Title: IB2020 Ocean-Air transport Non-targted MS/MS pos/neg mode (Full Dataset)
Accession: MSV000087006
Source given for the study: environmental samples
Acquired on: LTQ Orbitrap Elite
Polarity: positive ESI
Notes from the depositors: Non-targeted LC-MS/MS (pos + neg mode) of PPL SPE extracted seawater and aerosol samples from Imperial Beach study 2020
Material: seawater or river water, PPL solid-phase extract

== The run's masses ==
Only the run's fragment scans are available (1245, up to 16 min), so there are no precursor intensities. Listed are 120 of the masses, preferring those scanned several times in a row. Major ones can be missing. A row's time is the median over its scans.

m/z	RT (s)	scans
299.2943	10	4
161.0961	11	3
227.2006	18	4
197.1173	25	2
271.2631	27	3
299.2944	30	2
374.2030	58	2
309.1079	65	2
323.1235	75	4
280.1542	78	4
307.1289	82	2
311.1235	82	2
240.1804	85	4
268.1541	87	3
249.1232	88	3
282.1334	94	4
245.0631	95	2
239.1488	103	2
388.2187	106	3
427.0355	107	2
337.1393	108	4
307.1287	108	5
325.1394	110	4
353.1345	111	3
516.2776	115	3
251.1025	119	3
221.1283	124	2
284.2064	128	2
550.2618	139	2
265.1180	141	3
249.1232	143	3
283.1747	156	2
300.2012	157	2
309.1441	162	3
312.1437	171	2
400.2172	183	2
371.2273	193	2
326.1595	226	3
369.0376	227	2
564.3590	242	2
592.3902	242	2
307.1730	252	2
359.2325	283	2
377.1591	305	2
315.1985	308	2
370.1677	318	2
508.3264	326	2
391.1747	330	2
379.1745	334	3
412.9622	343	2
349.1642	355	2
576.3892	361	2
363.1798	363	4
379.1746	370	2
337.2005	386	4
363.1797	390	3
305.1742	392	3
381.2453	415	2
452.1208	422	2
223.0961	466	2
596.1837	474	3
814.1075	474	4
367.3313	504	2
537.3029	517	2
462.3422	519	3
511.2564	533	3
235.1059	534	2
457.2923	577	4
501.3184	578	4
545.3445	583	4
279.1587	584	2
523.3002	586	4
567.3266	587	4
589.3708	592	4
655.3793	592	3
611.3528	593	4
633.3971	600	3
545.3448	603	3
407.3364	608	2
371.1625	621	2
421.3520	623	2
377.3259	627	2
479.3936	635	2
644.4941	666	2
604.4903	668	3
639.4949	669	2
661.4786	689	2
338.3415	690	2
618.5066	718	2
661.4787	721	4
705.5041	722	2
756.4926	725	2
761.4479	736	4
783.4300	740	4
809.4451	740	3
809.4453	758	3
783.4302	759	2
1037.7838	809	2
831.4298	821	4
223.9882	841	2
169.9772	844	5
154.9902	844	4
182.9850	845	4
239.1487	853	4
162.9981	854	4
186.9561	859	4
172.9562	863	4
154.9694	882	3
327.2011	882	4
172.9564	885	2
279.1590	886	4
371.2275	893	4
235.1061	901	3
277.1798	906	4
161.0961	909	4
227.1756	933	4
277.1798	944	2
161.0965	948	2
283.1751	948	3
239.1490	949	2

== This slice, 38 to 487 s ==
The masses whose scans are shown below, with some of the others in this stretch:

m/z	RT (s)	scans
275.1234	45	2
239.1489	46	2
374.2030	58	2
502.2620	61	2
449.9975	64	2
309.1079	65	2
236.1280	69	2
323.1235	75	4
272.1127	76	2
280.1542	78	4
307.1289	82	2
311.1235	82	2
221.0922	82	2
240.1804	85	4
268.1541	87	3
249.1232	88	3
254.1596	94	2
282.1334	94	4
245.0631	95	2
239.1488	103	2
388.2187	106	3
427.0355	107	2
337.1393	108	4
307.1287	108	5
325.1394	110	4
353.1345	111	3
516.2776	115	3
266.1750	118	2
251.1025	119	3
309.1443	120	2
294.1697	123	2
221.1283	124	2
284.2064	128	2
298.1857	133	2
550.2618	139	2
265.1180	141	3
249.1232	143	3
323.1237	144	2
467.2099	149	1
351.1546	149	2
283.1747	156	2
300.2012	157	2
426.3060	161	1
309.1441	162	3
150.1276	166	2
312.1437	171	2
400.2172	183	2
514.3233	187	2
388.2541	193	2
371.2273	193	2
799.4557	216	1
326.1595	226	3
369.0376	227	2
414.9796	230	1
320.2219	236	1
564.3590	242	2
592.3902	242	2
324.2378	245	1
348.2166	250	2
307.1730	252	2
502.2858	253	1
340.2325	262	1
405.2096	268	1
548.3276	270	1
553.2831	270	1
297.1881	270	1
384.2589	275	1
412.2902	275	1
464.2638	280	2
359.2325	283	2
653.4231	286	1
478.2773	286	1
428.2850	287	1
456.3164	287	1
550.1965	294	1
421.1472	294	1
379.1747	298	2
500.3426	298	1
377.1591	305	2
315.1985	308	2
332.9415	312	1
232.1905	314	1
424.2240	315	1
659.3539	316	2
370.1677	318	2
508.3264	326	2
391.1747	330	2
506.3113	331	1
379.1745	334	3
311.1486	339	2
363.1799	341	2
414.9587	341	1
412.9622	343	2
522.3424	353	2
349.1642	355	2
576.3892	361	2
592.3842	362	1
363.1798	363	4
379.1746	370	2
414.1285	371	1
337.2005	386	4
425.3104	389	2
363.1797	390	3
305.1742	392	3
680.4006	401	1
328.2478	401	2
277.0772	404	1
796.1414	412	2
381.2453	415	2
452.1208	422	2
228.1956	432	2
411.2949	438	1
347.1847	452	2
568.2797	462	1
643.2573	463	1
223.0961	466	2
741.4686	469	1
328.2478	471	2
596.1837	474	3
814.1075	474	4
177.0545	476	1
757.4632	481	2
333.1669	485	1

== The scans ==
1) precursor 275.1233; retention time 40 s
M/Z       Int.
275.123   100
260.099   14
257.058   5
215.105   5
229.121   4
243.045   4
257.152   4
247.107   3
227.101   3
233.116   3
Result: Formula: undetermined. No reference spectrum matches.

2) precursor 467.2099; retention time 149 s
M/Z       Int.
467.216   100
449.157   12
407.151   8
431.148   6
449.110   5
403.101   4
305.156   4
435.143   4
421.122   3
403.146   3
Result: Losses from the precursor: C6H10O5 to 305.156. Formula: undetermined. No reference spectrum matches.

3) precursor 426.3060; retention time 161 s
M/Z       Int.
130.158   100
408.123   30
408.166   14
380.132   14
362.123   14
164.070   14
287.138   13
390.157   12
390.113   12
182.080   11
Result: Fragments with one fitting formula: 130.158 C8H20N+. Formula: undetermined. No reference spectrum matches.

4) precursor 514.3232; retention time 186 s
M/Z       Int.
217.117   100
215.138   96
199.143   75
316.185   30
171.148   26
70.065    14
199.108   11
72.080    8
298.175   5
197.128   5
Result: Fragments with one fitting formula: 171.148 C9H19N2O+, 72.080 C4H10N+, 70.065 C4H8N+. Formula candidates: C24H44N5O7+ 0.35. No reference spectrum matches.

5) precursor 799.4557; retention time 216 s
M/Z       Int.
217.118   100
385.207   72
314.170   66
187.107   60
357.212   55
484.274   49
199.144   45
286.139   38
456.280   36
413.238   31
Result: Formula: undetermined. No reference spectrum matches.

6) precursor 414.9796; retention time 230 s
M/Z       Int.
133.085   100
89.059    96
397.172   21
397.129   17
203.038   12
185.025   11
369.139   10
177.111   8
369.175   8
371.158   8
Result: Fragments with one fitting formula: 133.085 C6H13O3+, 89.059 C4H9O2+. Often a marker: 133.085 (polyethylene glycol unit), 89.059 (polyethylene glycol unit); isomers are possible. Formula: undetermined. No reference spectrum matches.

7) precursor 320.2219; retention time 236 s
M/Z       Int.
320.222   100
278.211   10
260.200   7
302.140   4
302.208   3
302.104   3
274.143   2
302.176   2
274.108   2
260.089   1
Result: Ion C19H30NO3+, likely [M+H]+ of C19H29NO3; structure open.

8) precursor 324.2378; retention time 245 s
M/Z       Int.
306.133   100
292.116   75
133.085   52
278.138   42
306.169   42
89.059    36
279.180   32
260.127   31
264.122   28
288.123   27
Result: Losses from the precursor: C2H7N to 279.180. Fragments with one fitting formula: 133.085 C6H13O3+, 89.059 C4H9O2+. Often a marker: 133.085 (polyethylene glycol unit), 89.059 (polyethylene glycol unit); isomers are possible. Formula: undetermined. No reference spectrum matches.

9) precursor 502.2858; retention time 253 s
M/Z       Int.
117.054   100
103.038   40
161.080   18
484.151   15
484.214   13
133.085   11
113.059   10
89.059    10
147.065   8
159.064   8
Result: Ion C21H44NO12+, likely [M+NH4]+ of C21H40O12; structure open. A better scan would help confirm this. Estimated probability 0.88.
Peak formulas, by exact mass: m/z 89.059 C4H9O2+; m/z 103.038 C4H7O3+; m/z 113.059 C6H9O2+; m/z 117.054 C5H9O3+; m/z 133.085 C6H13O3+; m/z 147.065 C6H11O4+; m/z 159.064 C7H11O4+; m/z 161.080 C7H13O4+

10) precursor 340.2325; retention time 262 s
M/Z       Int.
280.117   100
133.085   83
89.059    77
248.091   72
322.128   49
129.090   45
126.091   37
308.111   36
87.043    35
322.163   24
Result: Best ion formula, uncertain: C15H34NO7+.

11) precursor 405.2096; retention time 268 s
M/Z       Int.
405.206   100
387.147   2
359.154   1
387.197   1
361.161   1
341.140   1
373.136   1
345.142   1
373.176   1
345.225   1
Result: Best ion formula, uncertain: C17H34NaO9+. Another ion of the same compound would help confirm this.

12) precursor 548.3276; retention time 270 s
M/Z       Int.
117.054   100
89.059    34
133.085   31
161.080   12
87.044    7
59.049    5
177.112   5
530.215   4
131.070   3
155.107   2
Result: Likely COC(=O)COCCOCCOCCOCCOCCOCCOCCOCCOCCOCCO (C23H46O13, [M+NH4]+). Estimated probability 0.73. Likely class: Carboxylic acids and derivatives.
Peak formulas, by exact mass: m/z 59.049 C3H7O+; m/z 87.044 C4H7O2+; m/z 89.059 C4H9O2+ (*CCOCCO); m/z 117.054 C5H9O3+; m/z 133.085 C6H13O3+ (*CCOCCOCCO); m/z 161.080 C7H13O4+; m/z 177.112 C8H17O4+ (*CCOCCOCCOCCO)
Structure candidates for C23H46O13 [M+NH4]+, most likely first: COC(=O)COCCOCCOCCOCCOCCOCCOCCOCCOCCOCCO: 73%; O=C(O)CCOCCOCCOCCOCCOCCOCCOCCOCCOCCOCCO: 4%; not listed: 23%

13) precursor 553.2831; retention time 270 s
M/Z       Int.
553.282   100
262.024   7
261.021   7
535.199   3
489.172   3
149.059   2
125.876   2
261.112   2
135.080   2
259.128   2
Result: Appears at about the same time as scan 12, and together they fit one molecule, C23H46O13, as [M+NH4]+ there and [M+Na]+ here. So this ion is probably C23H46NaO13+.

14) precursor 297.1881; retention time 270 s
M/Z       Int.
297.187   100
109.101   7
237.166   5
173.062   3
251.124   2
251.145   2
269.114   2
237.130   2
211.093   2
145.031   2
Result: Losses from the precursor: C2H6O to 251.145, C2H4O2 to 237.166. Fragments with one fitting formula: 109.101 C8H13+. Formula: undetermined. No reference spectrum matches.

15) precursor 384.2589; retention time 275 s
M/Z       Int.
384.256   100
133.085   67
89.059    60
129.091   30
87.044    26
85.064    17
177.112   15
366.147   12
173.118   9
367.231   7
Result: Tentatively C=CCOCCOCCOCCOCCOCCOCCOCCO (C17H34O8, [M+NH4]+). Estimated probability 0.62. Likely class: Organooxygen compounds.
Peak formulas, by exact mass: m/z 85.064 C5H9O+; m/z 87.044 C4H7O2+; m/z 89.059 C4H9O2+; m/z 129.091 C7H13O2+; m/z 133.085 C6H13O3+; m/z 177.112 C8H17O4+; m/z 367.231 C17H35O8+ (loss of NH3); m/z 384.256 C17H38NO8+ (precursor)
Structure candidates for C17H34O8 [M+NH4]+, most likely first: C=CCOCCOCCOCCOCCOCCOCCOCCO: 62%; C=C(C)OCCOCCOCCOCCOCCOCCOCCO: 7%; not listed: 31%

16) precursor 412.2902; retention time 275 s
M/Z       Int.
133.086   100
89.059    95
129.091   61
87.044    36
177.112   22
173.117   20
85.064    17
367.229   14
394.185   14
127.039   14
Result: Best ion formula, uncertain: C19H42NO8+. Estimated probability 0.61.
Peak formulas, by exact mass: m/z 85.064 C5H9O+; m/z 87.044 C4H7O2+; m/z 89.059 C4H9O2+; m/z 127.039 C6H7O3+; m/z 129.091 C7H13O2+; m/z 133.086 C6H13O3+; m/z 173.117 C9H17O3+; m/z 177.112 C8H17O4+

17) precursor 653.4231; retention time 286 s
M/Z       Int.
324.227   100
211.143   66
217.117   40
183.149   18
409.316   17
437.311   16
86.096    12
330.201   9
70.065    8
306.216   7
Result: Fragments with one fitting formula: 86.096 C5H12N+, 70.065 C4H8N+. Formula: undetermined. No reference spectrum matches.

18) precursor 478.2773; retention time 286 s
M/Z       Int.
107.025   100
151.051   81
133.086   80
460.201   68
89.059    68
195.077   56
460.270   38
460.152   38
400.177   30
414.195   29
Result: Fragments with one fitting formula: 133.086 C6H13O3+, 89.059 C4H9O2+. Often a marker: 133.086 (polyethylene glycol unit), 89.059 (polyethylene glycol unit); isomers are possible. Formula: undetermined. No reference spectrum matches.

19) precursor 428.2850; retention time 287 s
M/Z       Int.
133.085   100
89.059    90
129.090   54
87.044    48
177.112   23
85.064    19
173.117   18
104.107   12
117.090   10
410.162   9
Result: Formula candidates: C19H42NO9+ 0.79. If C19H42NO9+: assigned ions: 177.112 C8H17O4+, 173.117 C9H17O3+, 133.085 C6H13O3+, 129.090 C7H13O2+, 117.090 C6H13O2+, 89.059 C4H9O2+, 87.044 C4H7O2+, 85.064 C5H9O+. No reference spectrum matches.

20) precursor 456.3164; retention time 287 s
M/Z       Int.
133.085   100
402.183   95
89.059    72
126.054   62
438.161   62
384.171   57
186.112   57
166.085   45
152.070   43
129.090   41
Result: Fragments with one fitting formula: 133.085 C6H13O3+, 129.090 C7H13O2+, 126.054 C6H8NO2+, 89.059 C4H9O2+. Often a marker: 133.085 (polyethylene glycol unit), 89.059 (polyethylene glycol unit); isomers are possible. Formula: undetermined. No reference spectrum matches.

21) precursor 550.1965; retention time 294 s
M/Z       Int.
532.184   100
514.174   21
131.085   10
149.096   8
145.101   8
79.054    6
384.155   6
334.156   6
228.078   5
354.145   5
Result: Losses from the precursor: H2O to 532.184, 2 H2O to 514.174. Formula candidates: C32H28N3O6+ 0.69; C25H38Cl2NO8+ 0.23. If C32H28N3O6+: assigned ions: 532.184 C32H26N3O5+, 514.174 C32H24N3O4+, 149.096 C10H13O+, 145.101 C11H13+, 131.085 C10H11+, 79.054 C6H7+. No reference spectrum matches.

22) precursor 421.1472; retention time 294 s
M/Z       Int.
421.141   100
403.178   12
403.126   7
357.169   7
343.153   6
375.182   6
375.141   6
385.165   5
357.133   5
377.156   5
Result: Losses from the precursor: CO2 to 377.156, CH2O2 to 375.141. Formula: undetermined. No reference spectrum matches.

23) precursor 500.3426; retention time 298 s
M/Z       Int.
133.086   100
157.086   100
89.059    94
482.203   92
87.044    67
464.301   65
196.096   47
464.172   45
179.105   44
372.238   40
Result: Fragments with one fitting formula: 157.086 C8H13O3+, 133.086 C6H13O3+, 89.059 C4H9O2+, 87.044 C4H7O2+. Often a marker: 133.086 (polyethylene glycol unit), 89.059 (polyethylene glycol unit); isomers are possible. Formula: undetermined. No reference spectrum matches.

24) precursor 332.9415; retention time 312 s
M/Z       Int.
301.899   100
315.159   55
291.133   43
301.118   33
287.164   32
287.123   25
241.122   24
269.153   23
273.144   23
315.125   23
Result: Losses from the precursor: CH5N to 301.899. Formula: undetermined. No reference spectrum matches.

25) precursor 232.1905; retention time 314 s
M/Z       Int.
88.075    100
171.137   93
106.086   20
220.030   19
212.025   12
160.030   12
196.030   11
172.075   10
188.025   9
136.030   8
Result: Ion C12H26NO3+, likely [M+H]+ of C12H25NO3; structure open. A better scan would help confirm this. Estimated probability 0.88.
Peak formulas, by exact mass: m/z 88.075 C4H10NO+ (loss of C8H16O2); m/z 106.086 C4H12NO2+ (loss of C8H14O); m/z 171.137 C10H19O2+ (loss of C2H7NO)
Structure candidates for C12H25NO3 [M+H]+, most likely first: N,N-bis(2-hydroxyethyl)octanamide, CCCCCCCC(=O)N(CCO)CCO: 35%; not listed: 65%

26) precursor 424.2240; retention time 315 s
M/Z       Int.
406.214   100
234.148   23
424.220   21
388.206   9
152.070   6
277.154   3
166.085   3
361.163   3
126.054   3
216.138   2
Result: Ion C23H35ClNO4+, likely [M+H]+ of C23H34ClNO4; structure open. A better scan would help confirm this. Estimated probability 0.84.
Peak formulas, by exact mass: m/z 152.070 C8H10NO2+; m/z 234.148 C14H20NO2+ (loss of C9H15ClO2); m/z 406.214 C23H33ClNO3+ (loss of H2O); m/z 424.220 C23H35ClNO4+ (precursor)

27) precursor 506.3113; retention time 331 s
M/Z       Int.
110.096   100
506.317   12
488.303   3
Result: Best ion formula, uncertain: C28H44NO7+. Estimated probability 0.53.
Peak formulas, by exact mass: m/z 110.096 C7H12N+
Structure candidates for C28H43NO7 [M+H]+, most likely first: CC(=O)OC(C)C=CC(=O)NC1CC(C)C(CC=C(C)C=CC2OC(C)(C)CC3(CO3)C2O)OC1C: 13%; not listed: 87%

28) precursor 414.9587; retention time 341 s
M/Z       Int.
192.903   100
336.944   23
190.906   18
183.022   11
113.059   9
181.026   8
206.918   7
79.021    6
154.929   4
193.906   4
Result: Reads as inorganic or metal-containing ion. Estimated probability 0.80.

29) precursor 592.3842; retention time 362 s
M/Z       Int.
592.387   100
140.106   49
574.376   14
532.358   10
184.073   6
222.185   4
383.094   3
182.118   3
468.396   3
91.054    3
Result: Fragments with one fitting formula: 140.106 C8H14NO+, 91.054 C7H7+. Formula: undetermined. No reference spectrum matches.

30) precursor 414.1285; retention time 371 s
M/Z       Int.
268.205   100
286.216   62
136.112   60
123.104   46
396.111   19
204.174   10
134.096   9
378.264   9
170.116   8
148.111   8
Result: Fragments with one fitting formula: 148.111 C10H14N+, 136.112 C9H14N+, 134.096 C9H12N+. Formula: undetermined. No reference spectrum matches.

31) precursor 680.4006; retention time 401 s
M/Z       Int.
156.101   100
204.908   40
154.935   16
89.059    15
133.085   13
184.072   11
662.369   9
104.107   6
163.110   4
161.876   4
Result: Fragments with one fitting formula: 156.101 C8H14NO2+, 133.085 C6H13O3+, 104.107 C5H14NO+, 89.059 C4H9O2+. Often a marker: 89.059 (polyethylene glycol unit); isomers are possible. Formula: undetermined. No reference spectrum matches.

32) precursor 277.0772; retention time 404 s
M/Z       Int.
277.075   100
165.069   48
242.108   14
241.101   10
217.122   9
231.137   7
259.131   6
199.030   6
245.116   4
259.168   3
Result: Losses from the precursor: HCl to 241.101, C6H6 to 199.030. Formula candidates: C19H14Cl+ 0.57. If C19H14Cl+: assigned ions: 241.101 C19H13+, 199.030 C13H8Cl+, 165.069 C13H9+. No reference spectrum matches.

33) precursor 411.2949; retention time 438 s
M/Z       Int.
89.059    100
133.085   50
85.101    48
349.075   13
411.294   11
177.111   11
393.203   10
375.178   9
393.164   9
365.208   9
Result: Ion C20H43O8+, likely [M+H]+ of C20H42O8; structure open. Estimated probability 0.81.
Peak formulas, by exact mass: m/z 85.101 C6H13+; m/z 89.059 C4H9O2+; m/z 133.085 C6H13O3+; m/z 177.111 C8H17O4+; m/z 411.294 C20H43O8+ (precursor)
Structure candidates for C20H42O8 [M+H]+, most likely first: OCCCCCCCCOCCOCCOCCOCCOCCOCCO: 10%; CC(C)(C)CCOCCOCCOCCOCCOCCOCCOCCO: 6%; not listed: 84%

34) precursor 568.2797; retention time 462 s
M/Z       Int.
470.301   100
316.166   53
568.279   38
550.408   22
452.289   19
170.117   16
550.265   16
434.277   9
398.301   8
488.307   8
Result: Losses from the precursor: H3PO4 to 470.301. Fragments with one fitting formula: 170.117 C9H16NO2+. Formula: undetermined. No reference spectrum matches.

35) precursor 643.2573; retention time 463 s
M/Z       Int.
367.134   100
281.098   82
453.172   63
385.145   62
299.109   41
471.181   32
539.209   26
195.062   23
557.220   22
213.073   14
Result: Likely CC(O)CC(=O)OC(C)CC(=O)OC(C)CC(=O)OC(C)CC(=O)OC(C)CC(=O)OC(C)CC(=O)OC(C)CC(=O)O (C28H44O15, [M+Na]+). Estimated probability 0.78.
Peak formulas, by exact mass: m/z 195.062 C8H12NaO4+; m/z 213.073 C8H14NaO5+; m/z 281.098 C12H18NaO6+; m/z 299.109 C12H20NaO7+; m/z 367.134 C16H24NaO8+; m/z 385.145 C16H26NaO9+; m/z 453.172 C20H30NaO10+ (loss of C8H14O5); m/z 471.181 C20H32NaO11+ (loss of C8H12O4)
Structure candidates for C28H44O15 [M+Na]+, most likely first: CC(O)CC(=O)OC(C)CC(=O)OC(C)CC(=O)OC(C)CC(=O)OC(C)CC(=O)OC(C)CC(=O)OC(C)CC(=O)O: 78%; not listed: 22%

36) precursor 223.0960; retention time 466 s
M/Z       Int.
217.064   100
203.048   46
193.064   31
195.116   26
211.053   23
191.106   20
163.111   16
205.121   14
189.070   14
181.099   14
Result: Composition C12H15O4+; not identified further. A better scan would help confirm this.

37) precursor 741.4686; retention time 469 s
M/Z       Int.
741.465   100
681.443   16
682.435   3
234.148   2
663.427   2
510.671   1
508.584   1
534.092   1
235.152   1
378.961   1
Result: Best ion formula, uncertain: C45H66NaO7+. A better scan would help confirm this.

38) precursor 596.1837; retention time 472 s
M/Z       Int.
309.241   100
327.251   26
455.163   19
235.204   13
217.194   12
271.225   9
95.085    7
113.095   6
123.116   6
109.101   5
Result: Losses from the precursor: C2H8NO4P to 455.163. Fragments with one fitting formula: 123.116 C9H15+, 113.095 C7H13O+, 95.085 C7H11+. Formula: undetermined. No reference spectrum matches.

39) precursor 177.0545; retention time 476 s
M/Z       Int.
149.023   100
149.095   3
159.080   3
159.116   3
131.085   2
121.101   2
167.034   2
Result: Tentatively Monoethyl phthalate, CCOC(=O)c1ccccc1C(=O)O (C10H10O4, [M+H-H2O]+). Estimated probability 0.65.
Peak formulas, by exact mass: m/z 149.023 C8H5O3+ (loss of C2H4)
Structure candidates for C10H10O4 [M+H-H2O]+, most likely first: Monoethyl phthalate, CCOC(=O)c1ccccc1C(=O)O: 65%; not listed: 35%

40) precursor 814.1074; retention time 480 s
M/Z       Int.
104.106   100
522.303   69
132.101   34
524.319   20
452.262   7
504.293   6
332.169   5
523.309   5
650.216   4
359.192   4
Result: Fragments with one fitting formula: 132.101 C6H14NO2+, 104.106 C5H14NO+. Often a marker: 104.106 (choline); isomers are possible. Formula: undetermined. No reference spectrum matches.

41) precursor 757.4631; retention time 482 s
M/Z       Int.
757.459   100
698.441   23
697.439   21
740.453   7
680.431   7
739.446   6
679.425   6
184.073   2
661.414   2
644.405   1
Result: Best ion formula, uncertain: C42H65N2O10+. A better scan would help confirm this.

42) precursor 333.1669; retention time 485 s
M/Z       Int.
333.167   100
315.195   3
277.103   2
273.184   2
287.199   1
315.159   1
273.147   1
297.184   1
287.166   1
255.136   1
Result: Best ion formula, uncertain: C17H26NaO5+. Another ion of the same compound would help confirm this.

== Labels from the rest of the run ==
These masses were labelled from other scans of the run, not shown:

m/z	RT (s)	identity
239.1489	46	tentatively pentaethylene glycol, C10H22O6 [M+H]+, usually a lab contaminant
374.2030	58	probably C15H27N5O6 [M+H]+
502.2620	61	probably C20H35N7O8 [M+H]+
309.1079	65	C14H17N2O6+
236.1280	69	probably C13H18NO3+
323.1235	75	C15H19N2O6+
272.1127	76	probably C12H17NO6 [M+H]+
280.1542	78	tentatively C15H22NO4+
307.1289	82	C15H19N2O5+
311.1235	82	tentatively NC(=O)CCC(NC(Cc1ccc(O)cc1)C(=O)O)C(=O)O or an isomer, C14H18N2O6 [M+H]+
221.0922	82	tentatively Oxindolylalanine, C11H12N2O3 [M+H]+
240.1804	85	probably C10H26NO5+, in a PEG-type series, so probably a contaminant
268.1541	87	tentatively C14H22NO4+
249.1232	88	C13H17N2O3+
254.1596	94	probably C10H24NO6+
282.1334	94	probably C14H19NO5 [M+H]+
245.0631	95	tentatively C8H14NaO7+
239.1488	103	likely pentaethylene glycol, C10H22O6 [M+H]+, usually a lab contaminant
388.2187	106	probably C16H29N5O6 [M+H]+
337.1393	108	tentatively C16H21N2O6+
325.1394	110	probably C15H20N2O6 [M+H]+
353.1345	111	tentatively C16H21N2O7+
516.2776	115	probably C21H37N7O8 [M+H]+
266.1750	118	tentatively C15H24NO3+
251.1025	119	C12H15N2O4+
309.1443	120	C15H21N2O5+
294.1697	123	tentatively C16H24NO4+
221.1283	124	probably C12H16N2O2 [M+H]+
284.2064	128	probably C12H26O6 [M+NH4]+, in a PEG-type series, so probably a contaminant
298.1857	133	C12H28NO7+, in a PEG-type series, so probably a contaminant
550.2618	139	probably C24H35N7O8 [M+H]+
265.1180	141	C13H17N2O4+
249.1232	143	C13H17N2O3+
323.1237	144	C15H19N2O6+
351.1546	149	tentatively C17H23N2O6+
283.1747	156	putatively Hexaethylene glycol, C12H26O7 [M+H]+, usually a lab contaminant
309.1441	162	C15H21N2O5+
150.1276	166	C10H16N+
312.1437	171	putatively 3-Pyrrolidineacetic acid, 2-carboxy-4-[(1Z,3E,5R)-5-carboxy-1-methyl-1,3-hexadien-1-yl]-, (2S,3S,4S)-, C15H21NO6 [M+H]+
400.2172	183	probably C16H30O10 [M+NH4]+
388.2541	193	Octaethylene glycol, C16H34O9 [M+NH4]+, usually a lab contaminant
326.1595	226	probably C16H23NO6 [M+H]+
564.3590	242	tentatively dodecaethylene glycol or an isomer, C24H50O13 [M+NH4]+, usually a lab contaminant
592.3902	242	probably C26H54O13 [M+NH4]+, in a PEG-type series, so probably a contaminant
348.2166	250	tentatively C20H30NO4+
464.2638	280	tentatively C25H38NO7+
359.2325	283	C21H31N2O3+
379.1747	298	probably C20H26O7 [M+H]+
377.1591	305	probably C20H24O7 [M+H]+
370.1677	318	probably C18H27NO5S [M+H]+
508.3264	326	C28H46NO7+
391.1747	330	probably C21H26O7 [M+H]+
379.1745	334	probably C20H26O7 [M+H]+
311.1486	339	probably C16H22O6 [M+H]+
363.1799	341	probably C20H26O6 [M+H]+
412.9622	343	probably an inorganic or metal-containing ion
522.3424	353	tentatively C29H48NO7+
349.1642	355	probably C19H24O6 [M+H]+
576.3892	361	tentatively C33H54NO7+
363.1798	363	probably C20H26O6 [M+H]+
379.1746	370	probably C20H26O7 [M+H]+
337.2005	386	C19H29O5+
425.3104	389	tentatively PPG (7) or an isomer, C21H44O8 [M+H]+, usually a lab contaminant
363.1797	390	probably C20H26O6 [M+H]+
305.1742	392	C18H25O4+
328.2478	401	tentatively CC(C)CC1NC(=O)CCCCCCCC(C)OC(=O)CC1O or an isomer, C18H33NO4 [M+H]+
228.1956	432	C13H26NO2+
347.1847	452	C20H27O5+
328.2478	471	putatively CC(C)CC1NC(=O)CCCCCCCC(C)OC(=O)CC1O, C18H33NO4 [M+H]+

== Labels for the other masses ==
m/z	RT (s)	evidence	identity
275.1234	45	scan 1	unassigned
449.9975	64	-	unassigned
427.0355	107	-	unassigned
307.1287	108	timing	probably [M+H-H2O]+ of the molecule that gives 325.1394 (C15H20N2O6)
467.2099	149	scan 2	unassigned
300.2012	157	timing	probably [M+NH4]+ of the molecule that gives 283.1747 (putatively Hexaethylene glycol), usually a lab contaminant
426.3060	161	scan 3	unassigned
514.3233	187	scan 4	unassigned
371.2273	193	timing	probably [M+H]+ of the molecule that gives 388.2541 (Octaethylene glycol), usually a lab contaminant
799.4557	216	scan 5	unassigned
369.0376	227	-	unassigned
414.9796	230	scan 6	unassigned
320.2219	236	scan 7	probably C19H29NO3 [M+H]+
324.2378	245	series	likely an ethoxylated polymer, one of a series with steps of C2H4O
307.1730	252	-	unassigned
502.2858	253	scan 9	probably C21H40O12 [M+NH4]+, in a PEG-type series, so probably a contaminant
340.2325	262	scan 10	tentatively C15H34NO7+
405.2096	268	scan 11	tentatively C17H34NaO9+
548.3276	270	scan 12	likely COC(=O)COCCOCCOCCOCCOCCOCCOCCOCCOCCOCCO, C23H46O13 [M+NH4]+, usually a lab contaminant
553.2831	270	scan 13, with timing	probably [M+Na]+ of the molecule that gives 548.3276 (likely COC(=O)COCCOCCOCCOCCOCCOCCOCCOCCOCCOCCO), usually a lab contaminant
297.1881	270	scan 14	unassigned
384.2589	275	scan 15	tentatively C=CCOCCOCCOCCOCCOCCOCCOCCO, C17H34O8 [M+NH4]+, usually a lab contaminant
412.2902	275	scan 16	tentatively C19H42NO8+, in a PEG-type series, so probably a contaminant
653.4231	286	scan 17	unassigned
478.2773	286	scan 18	unassigned
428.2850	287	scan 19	unassigned
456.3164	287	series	likely an ethoxylated polymer, one of a series with steps of C2H4O
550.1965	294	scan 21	unassigned
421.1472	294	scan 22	unassigned
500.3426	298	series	likely an ethoxylated polymer, one of a series with steps of C2H4O
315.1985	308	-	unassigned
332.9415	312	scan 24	unassigned
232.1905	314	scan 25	probably C12H25NO3 [M+H]+
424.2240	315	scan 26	probably C23H34ClNO4 [M+H]+
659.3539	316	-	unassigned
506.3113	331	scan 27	tentatively C28H44NO7+
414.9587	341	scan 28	probably an inorganic or metal-containing ion
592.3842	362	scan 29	unassigned
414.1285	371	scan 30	unassigned
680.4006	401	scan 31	unassigned
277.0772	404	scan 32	unassigned
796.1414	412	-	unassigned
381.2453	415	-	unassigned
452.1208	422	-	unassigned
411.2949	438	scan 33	probably C20H42O8 [M+H]+
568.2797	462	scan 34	unassigned
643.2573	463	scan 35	likely CC(O)CC(=O)OC(C)CC(=O)OC(C)CC(=O)OC(C)CC(=O)OC(C)CC(=O)OC(C)CC(=O)OC(C)CC(=O)O, C28H44O15 [M+Na]+, usually a lab contaminant
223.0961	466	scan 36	probably C12H15O4+
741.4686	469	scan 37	tentatively C45H66NaO7+
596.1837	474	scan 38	unassigned
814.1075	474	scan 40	unassigned
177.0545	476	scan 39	tentatively Monoethyl phthalate, C10H10O4 [M+H-H2O]+, usually a lab contaminant
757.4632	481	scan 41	tentatively C42H65N2O10+
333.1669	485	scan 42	tentatively C17H26NaO5+

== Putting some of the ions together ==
- At 110 s, 2 masses probably come from one molecule, C15H20N2O6: 325.1394 [M+H]+ and 307.1287 [M+H-H2O]+.
- At 156 s, 2 masses probably come from one molecule, putatively Hexaethylene glycol (C12H26O7), usually a lab contaminant: 283.1747 [M+H]+ and 300.2012 [M+NH4]+.
- At 193 s, 2 masses probably come from one molecule, Octaethylene glycol (C16H34O9), usually a lab contaminant: 388.2541 [M+NH4]+ and 371.2273 [M+H]+.
- At 270 s, 2 masses probably come from one molecule, likely COC(=O)COCCOCCOCCOCCOCCOCCOCCOCCOCCOCCO (C23H46O13), usually a lab contaminant: 548.3276 [M+NH4]+ and 553.2831 [M+Na]+.